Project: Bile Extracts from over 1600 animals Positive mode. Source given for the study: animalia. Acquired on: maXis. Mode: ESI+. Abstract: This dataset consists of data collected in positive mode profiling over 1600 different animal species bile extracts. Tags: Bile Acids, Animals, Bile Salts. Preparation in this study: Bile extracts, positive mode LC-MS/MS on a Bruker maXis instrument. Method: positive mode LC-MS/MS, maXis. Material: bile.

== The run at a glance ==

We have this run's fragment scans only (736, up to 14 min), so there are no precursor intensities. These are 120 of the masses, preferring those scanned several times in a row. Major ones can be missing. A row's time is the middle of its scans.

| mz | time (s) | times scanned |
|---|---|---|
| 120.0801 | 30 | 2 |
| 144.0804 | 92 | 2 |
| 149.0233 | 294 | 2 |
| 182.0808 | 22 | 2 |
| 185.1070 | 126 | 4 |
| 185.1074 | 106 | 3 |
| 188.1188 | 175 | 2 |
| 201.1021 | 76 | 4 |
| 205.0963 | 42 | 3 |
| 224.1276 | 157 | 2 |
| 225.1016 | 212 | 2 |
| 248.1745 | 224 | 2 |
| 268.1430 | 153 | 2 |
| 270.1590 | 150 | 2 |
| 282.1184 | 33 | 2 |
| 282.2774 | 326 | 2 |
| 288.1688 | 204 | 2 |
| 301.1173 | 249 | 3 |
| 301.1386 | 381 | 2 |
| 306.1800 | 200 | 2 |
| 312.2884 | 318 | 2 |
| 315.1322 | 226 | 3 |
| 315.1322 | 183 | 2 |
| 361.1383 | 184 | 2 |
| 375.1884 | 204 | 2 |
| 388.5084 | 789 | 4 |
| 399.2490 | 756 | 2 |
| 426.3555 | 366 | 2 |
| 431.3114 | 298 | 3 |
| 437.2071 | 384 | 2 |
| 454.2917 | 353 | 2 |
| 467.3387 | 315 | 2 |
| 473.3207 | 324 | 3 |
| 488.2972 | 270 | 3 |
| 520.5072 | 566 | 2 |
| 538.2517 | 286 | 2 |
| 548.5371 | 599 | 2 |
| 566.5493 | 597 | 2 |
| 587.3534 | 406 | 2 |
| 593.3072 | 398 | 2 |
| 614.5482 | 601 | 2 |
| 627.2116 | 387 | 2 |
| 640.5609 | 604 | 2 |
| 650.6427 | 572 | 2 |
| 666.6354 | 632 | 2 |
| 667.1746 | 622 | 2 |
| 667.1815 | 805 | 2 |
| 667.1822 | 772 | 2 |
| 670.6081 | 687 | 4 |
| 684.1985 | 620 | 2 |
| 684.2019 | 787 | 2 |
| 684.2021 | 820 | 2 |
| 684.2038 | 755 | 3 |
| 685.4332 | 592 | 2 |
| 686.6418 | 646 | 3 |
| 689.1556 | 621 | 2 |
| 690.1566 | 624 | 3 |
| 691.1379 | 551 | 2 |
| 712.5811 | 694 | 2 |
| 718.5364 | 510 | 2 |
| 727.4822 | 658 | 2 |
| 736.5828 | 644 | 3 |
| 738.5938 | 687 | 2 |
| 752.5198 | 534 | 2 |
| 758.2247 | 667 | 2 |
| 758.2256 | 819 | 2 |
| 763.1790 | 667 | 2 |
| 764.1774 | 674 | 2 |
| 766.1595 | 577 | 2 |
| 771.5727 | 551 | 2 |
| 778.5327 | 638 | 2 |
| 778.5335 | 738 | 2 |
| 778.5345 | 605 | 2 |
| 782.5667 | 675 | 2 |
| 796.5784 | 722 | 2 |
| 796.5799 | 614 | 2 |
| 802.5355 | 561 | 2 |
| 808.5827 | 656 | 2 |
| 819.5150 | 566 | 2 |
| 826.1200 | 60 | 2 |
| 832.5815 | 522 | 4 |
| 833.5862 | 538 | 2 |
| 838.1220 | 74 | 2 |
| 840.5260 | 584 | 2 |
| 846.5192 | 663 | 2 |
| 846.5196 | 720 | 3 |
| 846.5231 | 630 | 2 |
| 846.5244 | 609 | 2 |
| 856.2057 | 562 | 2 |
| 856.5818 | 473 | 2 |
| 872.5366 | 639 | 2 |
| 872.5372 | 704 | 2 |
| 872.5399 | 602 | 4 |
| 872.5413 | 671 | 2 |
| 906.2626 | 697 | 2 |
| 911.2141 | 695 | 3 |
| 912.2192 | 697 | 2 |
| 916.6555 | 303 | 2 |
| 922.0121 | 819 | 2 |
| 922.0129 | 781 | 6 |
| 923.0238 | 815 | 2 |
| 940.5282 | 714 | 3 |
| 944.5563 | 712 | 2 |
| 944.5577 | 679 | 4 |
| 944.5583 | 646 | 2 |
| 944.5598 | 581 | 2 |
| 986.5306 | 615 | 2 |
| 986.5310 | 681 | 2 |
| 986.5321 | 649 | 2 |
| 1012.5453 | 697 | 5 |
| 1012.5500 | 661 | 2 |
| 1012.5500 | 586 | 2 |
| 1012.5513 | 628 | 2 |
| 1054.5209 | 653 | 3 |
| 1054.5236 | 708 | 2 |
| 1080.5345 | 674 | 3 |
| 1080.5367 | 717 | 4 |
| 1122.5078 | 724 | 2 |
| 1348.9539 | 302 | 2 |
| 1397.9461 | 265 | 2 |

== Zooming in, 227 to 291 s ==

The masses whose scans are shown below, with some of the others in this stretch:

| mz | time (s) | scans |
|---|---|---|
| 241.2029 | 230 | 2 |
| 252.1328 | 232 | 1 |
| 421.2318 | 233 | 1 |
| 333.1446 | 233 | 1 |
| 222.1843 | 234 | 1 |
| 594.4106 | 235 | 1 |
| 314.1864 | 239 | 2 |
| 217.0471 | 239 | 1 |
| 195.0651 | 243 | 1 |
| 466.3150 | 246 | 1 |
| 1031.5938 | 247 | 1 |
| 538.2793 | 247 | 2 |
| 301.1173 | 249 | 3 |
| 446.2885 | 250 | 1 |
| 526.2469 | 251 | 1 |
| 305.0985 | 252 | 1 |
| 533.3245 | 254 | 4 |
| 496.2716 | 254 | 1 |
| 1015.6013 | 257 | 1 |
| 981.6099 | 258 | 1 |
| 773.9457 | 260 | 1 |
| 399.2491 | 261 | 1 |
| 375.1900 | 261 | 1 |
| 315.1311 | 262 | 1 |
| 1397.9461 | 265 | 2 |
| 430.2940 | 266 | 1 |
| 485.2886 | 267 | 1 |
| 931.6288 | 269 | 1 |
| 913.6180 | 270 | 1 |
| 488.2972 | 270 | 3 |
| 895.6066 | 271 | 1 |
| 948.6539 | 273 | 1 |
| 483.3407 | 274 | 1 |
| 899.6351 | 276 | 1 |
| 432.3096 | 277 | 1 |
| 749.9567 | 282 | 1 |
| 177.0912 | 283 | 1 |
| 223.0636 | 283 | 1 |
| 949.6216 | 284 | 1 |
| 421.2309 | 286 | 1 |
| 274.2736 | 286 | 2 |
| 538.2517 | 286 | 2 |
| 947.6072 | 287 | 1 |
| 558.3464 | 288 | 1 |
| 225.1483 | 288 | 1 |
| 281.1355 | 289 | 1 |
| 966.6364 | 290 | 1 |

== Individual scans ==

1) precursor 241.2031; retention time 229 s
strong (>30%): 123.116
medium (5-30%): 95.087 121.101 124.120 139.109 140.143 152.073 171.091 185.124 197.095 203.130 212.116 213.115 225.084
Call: Fragments with one fitting formula: 140.143 C9H18N+.

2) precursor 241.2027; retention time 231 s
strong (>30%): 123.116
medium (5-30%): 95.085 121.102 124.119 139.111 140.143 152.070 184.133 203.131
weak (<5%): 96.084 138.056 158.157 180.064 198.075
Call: Fragments with one fitting formula: 140.143 C9H18N+. Candidate ion formulas, none certain: C12H25N4O+ 0.09.

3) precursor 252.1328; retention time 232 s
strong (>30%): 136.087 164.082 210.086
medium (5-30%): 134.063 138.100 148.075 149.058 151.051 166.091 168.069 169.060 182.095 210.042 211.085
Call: Neutral losses: C3H6 to 210.086. Candidate ion formulas, none certain: C12H18N3O3+ 0.44.

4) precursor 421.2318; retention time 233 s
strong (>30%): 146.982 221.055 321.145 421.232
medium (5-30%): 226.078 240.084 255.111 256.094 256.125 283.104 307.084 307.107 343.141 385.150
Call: [M+Na]+ of C18H39O7P; best candidate, uncertain: Tri(butoxyethyl)phosphate, CCCCOCCOP(=O)(OCCOCCCC)OCCOCCCC. Confidence 0.58. Class: Organic phosphoric acids and derivatives.
Ranked candidates for C18H39O7P [M+Na]+:
- Tri(butoxyethyl)phosphate, CCCCOCCOP(=O)(OCCOCCCC)OCCOCCCC: 0.62
- not listed: 0.38
Fragment ions:
- 146.982 C2H5NaO4P+
- 321.145 C12H27NaO6P+
- 421.232 precursor

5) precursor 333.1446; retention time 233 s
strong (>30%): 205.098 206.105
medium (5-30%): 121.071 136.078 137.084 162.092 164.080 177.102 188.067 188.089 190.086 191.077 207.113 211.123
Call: Tentative composition C17H21N2O5+. Another ion of the same compound would help confirm this. Confidence 0.65.
Fragment ions:
- 162.092 C10H12NO+
- 177.102 C10H13N2O+
- 190.086 C11H12NO2+
- 205.098 C11H13N2O2+
- 207.113 C11H15N2O2+
- 211.123 C14H15N2+

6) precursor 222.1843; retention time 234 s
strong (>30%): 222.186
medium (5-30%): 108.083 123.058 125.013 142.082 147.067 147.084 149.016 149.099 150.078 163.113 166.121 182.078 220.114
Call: Ion formula C14H24NO+; adduct and structure open. This scan alone may not settle the call.

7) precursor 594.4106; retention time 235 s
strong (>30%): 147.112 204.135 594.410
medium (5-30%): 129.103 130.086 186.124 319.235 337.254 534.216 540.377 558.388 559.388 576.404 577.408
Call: [M+H]+ of C32H55N3O7; a weak lead is CC(CCC(=O)NCC(=O)NC(CCCCN)C(=O)O)C1CCC2C3C(O)CC4CC(O)CCC4(C)C3CC(O)C12C or something close to it. Confidence 0.53. Class: Steroids and steroid derivatives.
Fragment ions:
- 129.103 C6H13N2O+
- 130.086 C6H12NO2+
- 147.112 C6H15N2O2+
- 186.124 C8H16N3O2+
- 337.254 C17H37O6+
- 540.377 C32H50N3O4+ (loss of 3 H2O)
- 558.388 C32H52N3O5+ (loss of 2 H2O)
- 594.410 precursor

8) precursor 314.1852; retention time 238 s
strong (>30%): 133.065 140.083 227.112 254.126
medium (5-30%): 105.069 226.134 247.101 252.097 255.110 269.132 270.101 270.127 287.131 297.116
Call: Tentative composition C18H24N3O2+. Confidence 0.55.
Fragment ions:
- 105.069 C8H9+
- 133.065 C9H9O+
- 226.134 C14H16N3+ (loss of C4H8O2)
- 254.126 C15H16N3O+ (loss of C3H8O)
- 255.110 C15H15N2O2+ (loss of C3H9N)

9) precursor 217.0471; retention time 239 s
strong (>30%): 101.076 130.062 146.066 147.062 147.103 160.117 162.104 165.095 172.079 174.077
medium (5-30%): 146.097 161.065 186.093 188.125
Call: Ion formula C10H10NaO4+; adduct and structure open. Another ion of the same compound would help confirm this. Much of the strong signal is not assigned to this ion.

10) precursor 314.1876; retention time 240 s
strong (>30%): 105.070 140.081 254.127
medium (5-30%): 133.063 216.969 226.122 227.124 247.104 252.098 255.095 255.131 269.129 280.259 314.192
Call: Neutral losses: C2H7N to 269.129. Fragments with one fitting formula: 105.070 C8H9+.

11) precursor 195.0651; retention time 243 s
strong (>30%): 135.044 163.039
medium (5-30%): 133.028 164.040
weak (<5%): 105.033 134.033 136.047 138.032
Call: Likely formula C10H10O4 ([M+H]+, ion C10H11O4+). Confidence 1.00.
Ranked candidates for C10H10O4 [M+H]+:
- Dimethyl phthalate, COC(=O)c1ccccc1C(=O)OC: 0.39
- not listed: 0.61
Fragment ions:
- 133.028 C8H5O2+ (loss of C2H6O2)
- 135.044 C8H7O2+ (loss of C2H4O2)
- 163.039 C9H7O3+ (loss of CH4O)

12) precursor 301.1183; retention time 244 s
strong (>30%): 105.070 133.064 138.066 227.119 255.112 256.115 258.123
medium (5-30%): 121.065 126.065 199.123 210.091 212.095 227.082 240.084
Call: Likely formula C16H16N2O4 ([M+H]+, ion C16H17N2O4+). Confidence 0.77.
Fragment ions:
- 105.070 C8H9+
- 121.065 C8H9O+
- 133.064 C9H9O+
- 199.123 C13H15N2+
- 210.091 C14H12NO+ (loss of C2H5NO3)
- 227.082 C13H11N2O2+ (loss of C3H6O2)
- 227.119 C14H15N2O+ (loss of C2H2O3)
- 255.112 C15H15N2O2+ (loss of CH2O2)

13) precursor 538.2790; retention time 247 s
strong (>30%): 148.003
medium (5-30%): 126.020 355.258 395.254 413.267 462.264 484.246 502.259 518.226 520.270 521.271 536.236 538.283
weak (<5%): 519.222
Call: Likely formula C26H45NO7S ([M+Na]+, ion C26H45NNaO7S+). Confidence 0.98. Class: Steroids and steroid derivatives.
Fragment ions:
- 126.020 C2H8NO3S+
- 355.258 C22H36NaO2+
- 520.270 C26H43NNaO6S+ (loss of H2O)
- 538.283 precursor

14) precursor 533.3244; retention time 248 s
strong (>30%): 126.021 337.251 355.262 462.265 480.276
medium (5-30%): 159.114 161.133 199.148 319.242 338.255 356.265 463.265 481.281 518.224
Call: [M+NH4]+ of C26H45NO7S; probably taurohyocholic acid, CC(CCC(=O)NCCS(=O)(=O)O)C1CCC2C3C(O)C(O)C4CC(O)CCC4(C)C3CCC12C or a near isomer. Confidence 0.78. Class: Steroids and steroid derivatives.
Ranked candidates for C26H45NO7S [M+NH4]+:
- taurohyocholic acid, CC(CCC(=O)NCCS(=O)(=O)O)C1CCC2C3C(O)C(O)C4CC(O)CCC4(C)C3CCC12C: 0.18
- CC(CCC(=O)NCCS(=O)(=O)O)C1CCC2C3(O)CCC4CC(O)CCC4(C)C3CC(O)C12C: 0.06
- not listed: 0.76
Fragment ions:
- 126.021 C2H8NO3S+
- 161.133 C12H17+
- 199.148 C15H19+
- 355.262 C24H35O2+
- 462.265 C26H40NO4S+
- 463.265 C25H39N2O4S+
- 480.276 C26H42NO5S+ (loss of 2 H2O + NH3)

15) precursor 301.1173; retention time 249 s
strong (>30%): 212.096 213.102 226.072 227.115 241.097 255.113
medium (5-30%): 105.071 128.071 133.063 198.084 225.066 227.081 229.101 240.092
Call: Likely formula C16H16N2O4 ([M+H]+, ion C16H17N2O4+). Confidence 0.75.
Fragment ions:
- 105.071 C8H9+
- 128.071 C6H10NO2+
- 133.063 C9H9O+
- 213.102 C13H13N2O+ (loss of C3H4O3)
- 225.066 C13H9N2O2+ (loss of C3H8O2)
- 227.081 C13H11N2O2+ (loss of C3H6O2)
- 241.097 C14H13N2O2+ (loss of C2H4O2)
- 255.113 C15H15N2O2+ (loss of CH2O2)

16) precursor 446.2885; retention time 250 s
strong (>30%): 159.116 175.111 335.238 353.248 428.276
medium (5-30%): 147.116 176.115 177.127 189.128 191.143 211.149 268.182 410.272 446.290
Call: Level 3: related to the [M+H-2H2O]+ ion of glycohyocholic acid, CC(CCC(=O)NCC(=O)O)C1CCC2C3C(O)C(O)C4CC(O)CCC4(C)C3CCC12C, with +O (+15.9949 Da). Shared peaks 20, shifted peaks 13. Ion formula C26H40NO5+. Treat the relationship as a lead only.
Fragment ions:
- 147.116 C11H15+
- 159.116 C12H15+
- 175.111 C12H15O+
- 177.127 C12H17O+
- 189.128 C13H17O+
- 191.143 C13H19O+
- 211.149 C16H19+
- 335.238 C24H31O+
- 353.248 C24H33O2+ (loss of C2H7NO3)
- 428.276 C26H38NO4+ (loss of H2O)
- 446.290 precursor

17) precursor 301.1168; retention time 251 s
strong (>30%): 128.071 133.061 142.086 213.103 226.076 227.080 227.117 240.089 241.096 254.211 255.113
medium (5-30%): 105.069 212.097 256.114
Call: Likely formula C16H16N2O4 ([M+H]+, ion C16H17N2O4+). Confidence 0.80.
Fragment ions:
- 105.069 C8H9+
- 128.071 C6H10NO2+
- 133.061 C4H9N2O3+
- 142.086 C7H12NO2+
- 213.103 C13H13N2O+ (loss of C3H4O3)
- 227.080 C13H11N2O2+ (loss of C3H6O2)
- 227.117 C14H15N2O+ (loss of C2H2O3)
- 241.096 C14H13N2O2+ (loss of C2H4O2)
- 255.113 C15H15N2O2+ (loss of CH2O2)

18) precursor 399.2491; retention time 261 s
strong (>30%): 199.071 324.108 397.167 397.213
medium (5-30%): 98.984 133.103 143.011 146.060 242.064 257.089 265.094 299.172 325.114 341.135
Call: Tentative composition C18H40O7P+. Much of the strong signal is not assigned to this ion.

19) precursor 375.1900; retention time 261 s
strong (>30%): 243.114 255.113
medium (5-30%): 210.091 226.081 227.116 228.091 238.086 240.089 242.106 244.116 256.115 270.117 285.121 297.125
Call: Likely formula C20H26N2O5 ([M+H]+, ion C20H27N2O5+). Confidence 0.91.
Fragment ions:
- 210.091 C14H12NO+
- 227.116 C14H15N2O+
- 243.114 C14H15N2O2+
- 255.113 C15H15N2O2+
- 285.121 C16H17N2O3+ (loss of C4H10O2)
- 297.125 C17H17N2O3+

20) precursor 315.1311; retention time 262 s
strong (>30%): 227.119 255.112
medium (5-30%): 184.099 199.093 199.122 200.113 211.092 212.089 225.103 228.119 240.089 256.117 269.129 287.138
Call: Likely formula C17H18N2O4 ([M+H]+, ion C17H19N2O4+). Confidence 0.89.
Fragment ions:
- 199.122 C13H15N2+
- 225.103 C14H13N2O+ (loss of C3H6O3)
- 227.119 C14H15N2O+ (loss of C3H4O3)
- 255.112 C15H15N2O2+ (loss of C2H4O2)
- 269.129 C16H17N2O2+ (loss of CH2O2)
- 287.138 C16H19N2O3+ (loss of CO)

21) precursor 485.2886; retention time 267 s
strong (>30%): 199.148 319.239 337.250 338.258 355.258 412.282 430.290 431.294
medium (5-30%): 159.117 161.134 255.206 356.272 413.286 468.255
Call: Fragments with one fitting formula: 159.117 C12H15+.

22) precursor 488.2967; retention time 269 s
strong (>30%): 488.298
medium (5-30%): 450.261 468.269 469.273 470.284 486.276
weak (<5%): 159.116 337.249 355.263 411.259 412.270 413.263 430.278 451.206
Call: Tentative composition C26H43NNaO6+. This scan alone may not settle the call.

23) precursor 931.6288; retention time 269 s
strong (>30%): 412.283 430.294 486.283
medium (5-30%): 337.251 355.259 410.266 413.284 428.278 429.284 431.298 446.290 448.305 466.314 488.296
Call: Tentative composition C52H87N2O12+. This scan alone may not settle the call. Confidence 0.73.
Fragment ions:
- 337.251 C24H33O+
- 410.266 C26H36NO3+
- 412.283 C26H38NO3+
- 428.278 C26H38NO4+
- 430.294 C26H40NO4+
- 446.290 C26H40NO5+
- 448.305 C26H42NO5+
- 466.314 C26H44NO6+
- 486.283 C28H40NO6+

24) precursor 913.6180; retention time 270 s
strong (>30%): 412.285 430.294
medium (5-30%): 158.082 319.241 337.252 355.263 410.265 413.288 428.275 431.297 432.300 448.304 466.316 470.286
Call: [M+H]+ of C52H84N2O11; best candidate, uncertain: CC(CCC(=O)NCC(=O)OC1CCC2(C)C(C1)CC(O)C1C2CC(O)C2(C)C(C(C)CCC(=O)NCC(=O)O)CCC12)C1CCC2C3C(O)CC4CC(O)CCC4(C)C3CC(O)C12C. Confidence 0.51.
Ranked candidates for C52H84N2O11 [M+H]+:
- CC(CCC(=O)NCC(=O)OC1CCC2(C)C(C1)CC(O)C1C2CC(O)C2(C)C(C(C)CCC(=O)NCC(=O)O)CCC12)C1CCC2C3C(O)CC4CC(O)CCC4(C)C3CC(O)C12C: 0.51
- not listed: 0.49
Fragment ions:
- 319.241 C24H31+
- 337.252 C24H33O+
- 355.263 C24H35O2+
- 412.285 C26H38NO3+
- 430.294 C26H40NO4+
- 448.304 C26H42NO5+
- 466.316 C26H44NO6+

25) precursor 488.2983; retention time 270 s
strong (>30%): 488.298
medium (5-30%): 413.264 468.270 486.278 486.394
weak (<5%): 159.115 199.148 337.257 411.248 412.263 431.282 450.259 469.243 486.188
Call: Likely formula C26H43NO6 ([M+Na]+, ion C26H43NNaO6+).

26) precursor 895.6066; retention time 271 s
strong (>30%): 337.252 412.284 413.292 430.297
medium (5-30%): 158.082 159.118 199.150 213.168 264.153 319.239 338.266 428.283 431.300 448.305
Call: Appears at about the same time as scan 24, and the two masses fit one molecule, C52H84N2O11, as [M+H]+ there and [M+H-H2O]+ here. So this ion is probably C52H83N2O10+.
Fragment ions:
- 158.082 C7H12NO3+
- 337.252 C24H33O+
- 338.266 C20H36NO3+
- 412.284 C26H38NO3+
- 413.292 C29H37N2+
- 428.283 C19H42NO9+
- 448.305 C26H42NO5+

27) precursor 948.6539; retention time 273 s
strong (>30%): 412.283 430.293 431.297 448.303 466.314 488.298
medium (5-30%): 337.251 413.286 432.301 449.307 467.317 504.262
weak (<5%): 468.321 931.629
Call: Comes out with scan 25, and together they fit one molecule, C26H43NO6, as [M+Na]+ there and [2M+NH4]+ here. That would make the ion C52H90N3O12+.
Fragment ions:
- 337.251 C24H33O+

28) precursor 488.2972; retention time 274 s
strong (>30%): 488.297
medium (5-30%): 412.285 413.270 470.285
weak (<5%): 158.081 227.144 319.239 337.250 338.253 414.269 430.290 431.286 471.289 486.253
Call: Ion formula C26H43NNaO6+; adduct and structure open. Confidence 1.00. Class: Steroids and steroid derivatives.
Fragment ions:
- 158.081 C7H12NO3+
- 227.144 C16H19O+
- 338.253 C16H36NO6+
- 412.285 C26H38NO3+
- 413.270 C26H37O4+
- 470.285 C26H41NNaO5+ (loss of H2O)
- 488.297 precursor

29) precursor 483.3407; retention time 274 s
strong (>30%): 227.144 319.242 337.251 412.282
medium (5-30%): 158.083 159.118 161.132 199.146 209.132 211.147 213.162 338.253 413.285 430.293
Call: Appears at about the same time as scan 25, and the two masses fit one molecule, C26H43NO6, as [M+Na]+ there and [M+NH4]+ here. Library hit: glycocholic acid; C26H43NO6; [M+NH4]+; CC(CCC(=O)NCC(=O)O)C1CCC2C3C(O)CC4CC(O)CCC4(C)C3CC(O)C12C. (Lipids and lipid-like molecules / Steroids and steroid derivatives).
Fragment ions:
- 161.132 C12H17+
- 199.146 C15H19+
- 209.132 C16H17+
- 211.147 C16H19+
- 213.162 C16H21+
- 227.144 C16H19O+
- 319.242 C24H31+
- 337.251 C24H33O+
- 412.282 C26H38NO3+
- 430.293 C26H40NO4+ (loss of 2 H2O + NH3)

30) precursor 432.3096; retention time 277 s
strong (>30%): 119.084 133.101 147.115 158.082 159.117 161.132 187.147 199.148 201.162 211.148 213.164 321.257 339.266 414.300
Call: Ion formula C26H42NO4+; adduct and structure open. Confidence 1.00. Class: Steroids and steroid derivatives. May be an in-source fragment.
Fragment ions:
- 119.084 C9H11+
- 133.101 C10H13+
- 158.082 C7H12NO3+
- 159.117 C12H15+
- 161.132 C12H17+
- 187.147 C14H19+
- 199.148 C15H19+
- 201.162 C15H21+
- 211.148 C16H19+
- 213.164 C16H21+
- 321.257 C24H33+
- 339.266 C24H35O+ (loss of C2H7NO3)
- 414.300 C26H40NO3+ (loss of H2O)

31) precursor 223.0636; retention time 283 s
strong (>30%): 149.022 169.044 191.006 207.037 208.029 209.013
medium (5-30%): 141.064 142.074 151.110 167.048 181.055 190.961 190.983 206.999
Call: Reads as siloxane background ion. This scan alone may not settle the call. Confidence 0.93.

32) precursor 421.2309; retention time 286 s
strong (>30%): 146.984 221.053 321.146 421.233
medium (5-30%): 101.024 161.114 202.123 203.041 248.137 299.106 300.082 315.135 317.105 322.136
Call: Ion formula C18H39NaO7P+; adduct and structure open.

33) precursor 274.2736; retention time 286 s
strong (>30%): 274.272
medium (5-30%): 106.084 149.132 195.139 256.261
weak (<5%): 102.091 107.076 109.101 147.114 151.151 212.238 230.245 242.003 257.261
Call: Tentative composition C16H36NO2+. Confidence 0.86.
Ranked candidates:
- Lauryldiethanolamine, CCCCCCCCCCCCN(CCO)CCO as [M+H]+: 0.07
- Palmitic acid, CCCCCCCCCCCCCCCC(=O)O as [M+NH4]+: 0.03
- not listed: 0.90
Fragment ions:
- 102.091 C5H12NO+
- 109.101 C8H13+
- 149.132 C11H17+
- 212.238 C14H30N+ (loss of C2H6O2)
- 230.245 C14H32NO+ (loss of C2H4O)
- 256.261 C16H34NO+ (loss of H2O)
- 274.272 precursor

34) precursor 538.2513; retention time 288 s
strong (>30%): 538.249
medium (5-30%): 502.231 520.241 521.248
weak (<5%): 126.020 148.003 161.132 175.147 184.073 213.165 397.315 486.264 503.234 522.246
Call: Neutral losses: H2O to 520.241, 2 H2O to 502.231. Fragments with one fitting formula: 161.132 C12H17+.

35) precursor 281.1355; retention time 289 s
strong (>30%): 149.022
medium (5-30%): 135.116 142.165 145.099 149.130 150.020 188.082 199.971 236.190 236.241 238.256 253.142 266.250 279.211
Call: Tentative composition C15H21O5+. This scan alone may not settle the call. Confidence 0.84.
Fragment ions:
- 135.116 C10H15+
- 149.022 C8H5O3+
- 253.142 C14H21O4+ (loss of CO)

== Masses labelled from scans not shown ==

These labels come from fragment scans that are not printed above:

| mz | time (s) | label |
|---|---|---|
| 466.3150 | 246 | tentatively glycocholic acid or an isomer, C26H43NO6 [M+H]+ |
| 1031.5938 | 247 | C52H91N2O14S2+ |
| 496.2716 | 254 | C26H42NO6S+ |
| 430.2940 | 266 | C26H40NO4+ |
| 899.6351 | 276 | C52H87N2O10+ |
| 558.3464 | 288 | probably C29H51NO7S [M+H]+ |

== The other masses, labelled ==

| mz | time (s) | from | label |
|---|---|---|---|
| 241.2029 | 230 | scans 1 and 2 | unassigned |
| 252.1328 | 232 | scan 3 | unassigned |
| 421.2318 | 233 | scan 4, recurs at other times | tentatively Tri(butoxyethyl)phosphate, C18H39O7P [M+Na]+, usually a lab contaminant (perhaps background, or a peak's tail) |
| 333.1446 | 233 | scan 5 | tentatively C17H21N2O5+ |
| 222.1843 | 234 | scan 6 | probably C14H24NO+ |
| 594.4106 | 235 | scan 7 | tentatively CC(CCC(=O)NCC(=O)NC(CCCCN)C(=O)O)C1CCC2C3C(O)CC4CC(O)CCC4(C)C3CC(O)C12C or an isomer, C32H55N3O7 [M+H]+ |
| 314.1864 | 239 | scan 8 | tentatively C18H24N3O2+ |
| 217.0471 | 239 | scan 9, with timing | probably [M+Na]+ of the molecule that gives 195.0651 (C10H10O4) |
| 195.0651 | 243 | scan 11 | probably C10H10O4 [M+H]+ |
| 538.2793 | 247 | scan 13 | probably C26H45NO7S [M+Na]+ |
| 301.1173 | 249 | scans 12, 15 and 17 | probably C16H16N2O4 [M+H]+ |
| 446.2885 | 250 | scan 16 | C26H40NO5+ |
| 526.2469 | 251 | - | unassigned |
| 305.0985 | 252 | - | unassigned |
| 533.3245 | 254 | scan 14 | likely taurohyocholic acid or an isomer, C26H45NO7S [M+NH4]+ |
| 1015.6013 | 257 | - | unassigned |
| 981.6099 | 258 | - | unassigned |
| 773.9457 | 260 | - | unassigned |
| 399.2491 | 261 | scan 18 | tentatively C18H40O7P+ (the spectrum may be mixed) |
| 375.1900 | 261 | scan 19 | probably C20H26N2O5 [M+H]+ |
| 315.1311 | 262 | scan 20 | probably C17H18N2O4 [M+H]+ |
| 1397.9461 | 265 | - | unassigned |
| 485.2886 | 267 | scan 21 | unassigned |
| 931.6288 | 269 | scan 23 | tentatively C52H87N2O12+ |
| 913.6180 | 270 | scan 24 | tentatively CC(CCC(=O)NCC(=O)OC1CCC2(C)C(C1)CC(O)C1C2CC(O)C2(C)C(C(C)CCC(=O)NCC(=O)O)CCC12)C1CCC2C3C(O)CC4CC(O)CCC4(C)C3CC(O)C12C, C52H84N2O11 [M+H]+ |
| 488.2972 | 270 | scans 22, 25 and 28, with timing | probably [M+Na]+ of the molecule that gives 483.3407 (putatively glycocholic acid) |
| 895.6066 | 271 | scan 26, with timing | probably [M+H-H2O]+ of the molecule that gives 913.6180 (C52H84N2O11) |
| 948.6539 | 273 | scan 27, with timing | probably [2M+NH4]+ of the molecule that gives 483.3407 (putatively glycocholic acid) |
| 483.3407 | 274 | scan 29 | putatively glycocholic acid, C26H43NO6 [M+NH4]+ |
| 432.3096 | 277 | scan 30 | C26H42NO4+ |
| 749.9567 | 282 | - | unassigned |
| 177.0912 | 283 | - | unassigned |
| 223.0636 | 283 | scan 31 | probably a siloxane background ion |
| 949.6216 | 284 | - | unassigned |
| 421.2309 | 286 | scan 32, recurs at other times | probably C18H39NaO7P+ (perhaps background, or a peak's tail) |
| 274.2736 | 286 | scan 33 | tentatively C16H36NO2+ |
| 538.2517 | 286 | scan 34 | unassigned |
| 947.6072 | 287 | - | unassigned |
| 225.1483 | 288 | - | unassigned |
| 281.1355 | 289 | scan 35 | tentatively C15H21O5+ |
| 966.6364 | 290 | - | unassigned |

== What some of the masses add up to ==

- At 243 s, 2 masses probably come from one molecule, C10H10O4: 195.0651 [M+H]+ and 217.0471 [M+Na]+.
- At 270 s, 2 masses probably come from one molecule, tentatively CC(CCC(=O)NCC(=O)OC1CCC2(C)C(C1)CC(O)C1C2CC(O)C2(C)C(C(C)CCC(=O)NCC(=O)O)CCC12)C1CCC2C3C(O)CC4CC(O)CCC4(C)C3CC(O)C12C (C52H84N2O11): 913.6180 [M+H]+ and 895.6066 [M+H-H2O]+.
- At 274 s, 3 masses probably come from one molecule, putatively glycocholic acid (C26H43NO6): 483.3407 [M+NH4]+, 488.2972 [M+Na]+ and 948.6539 [2M+NH4]+.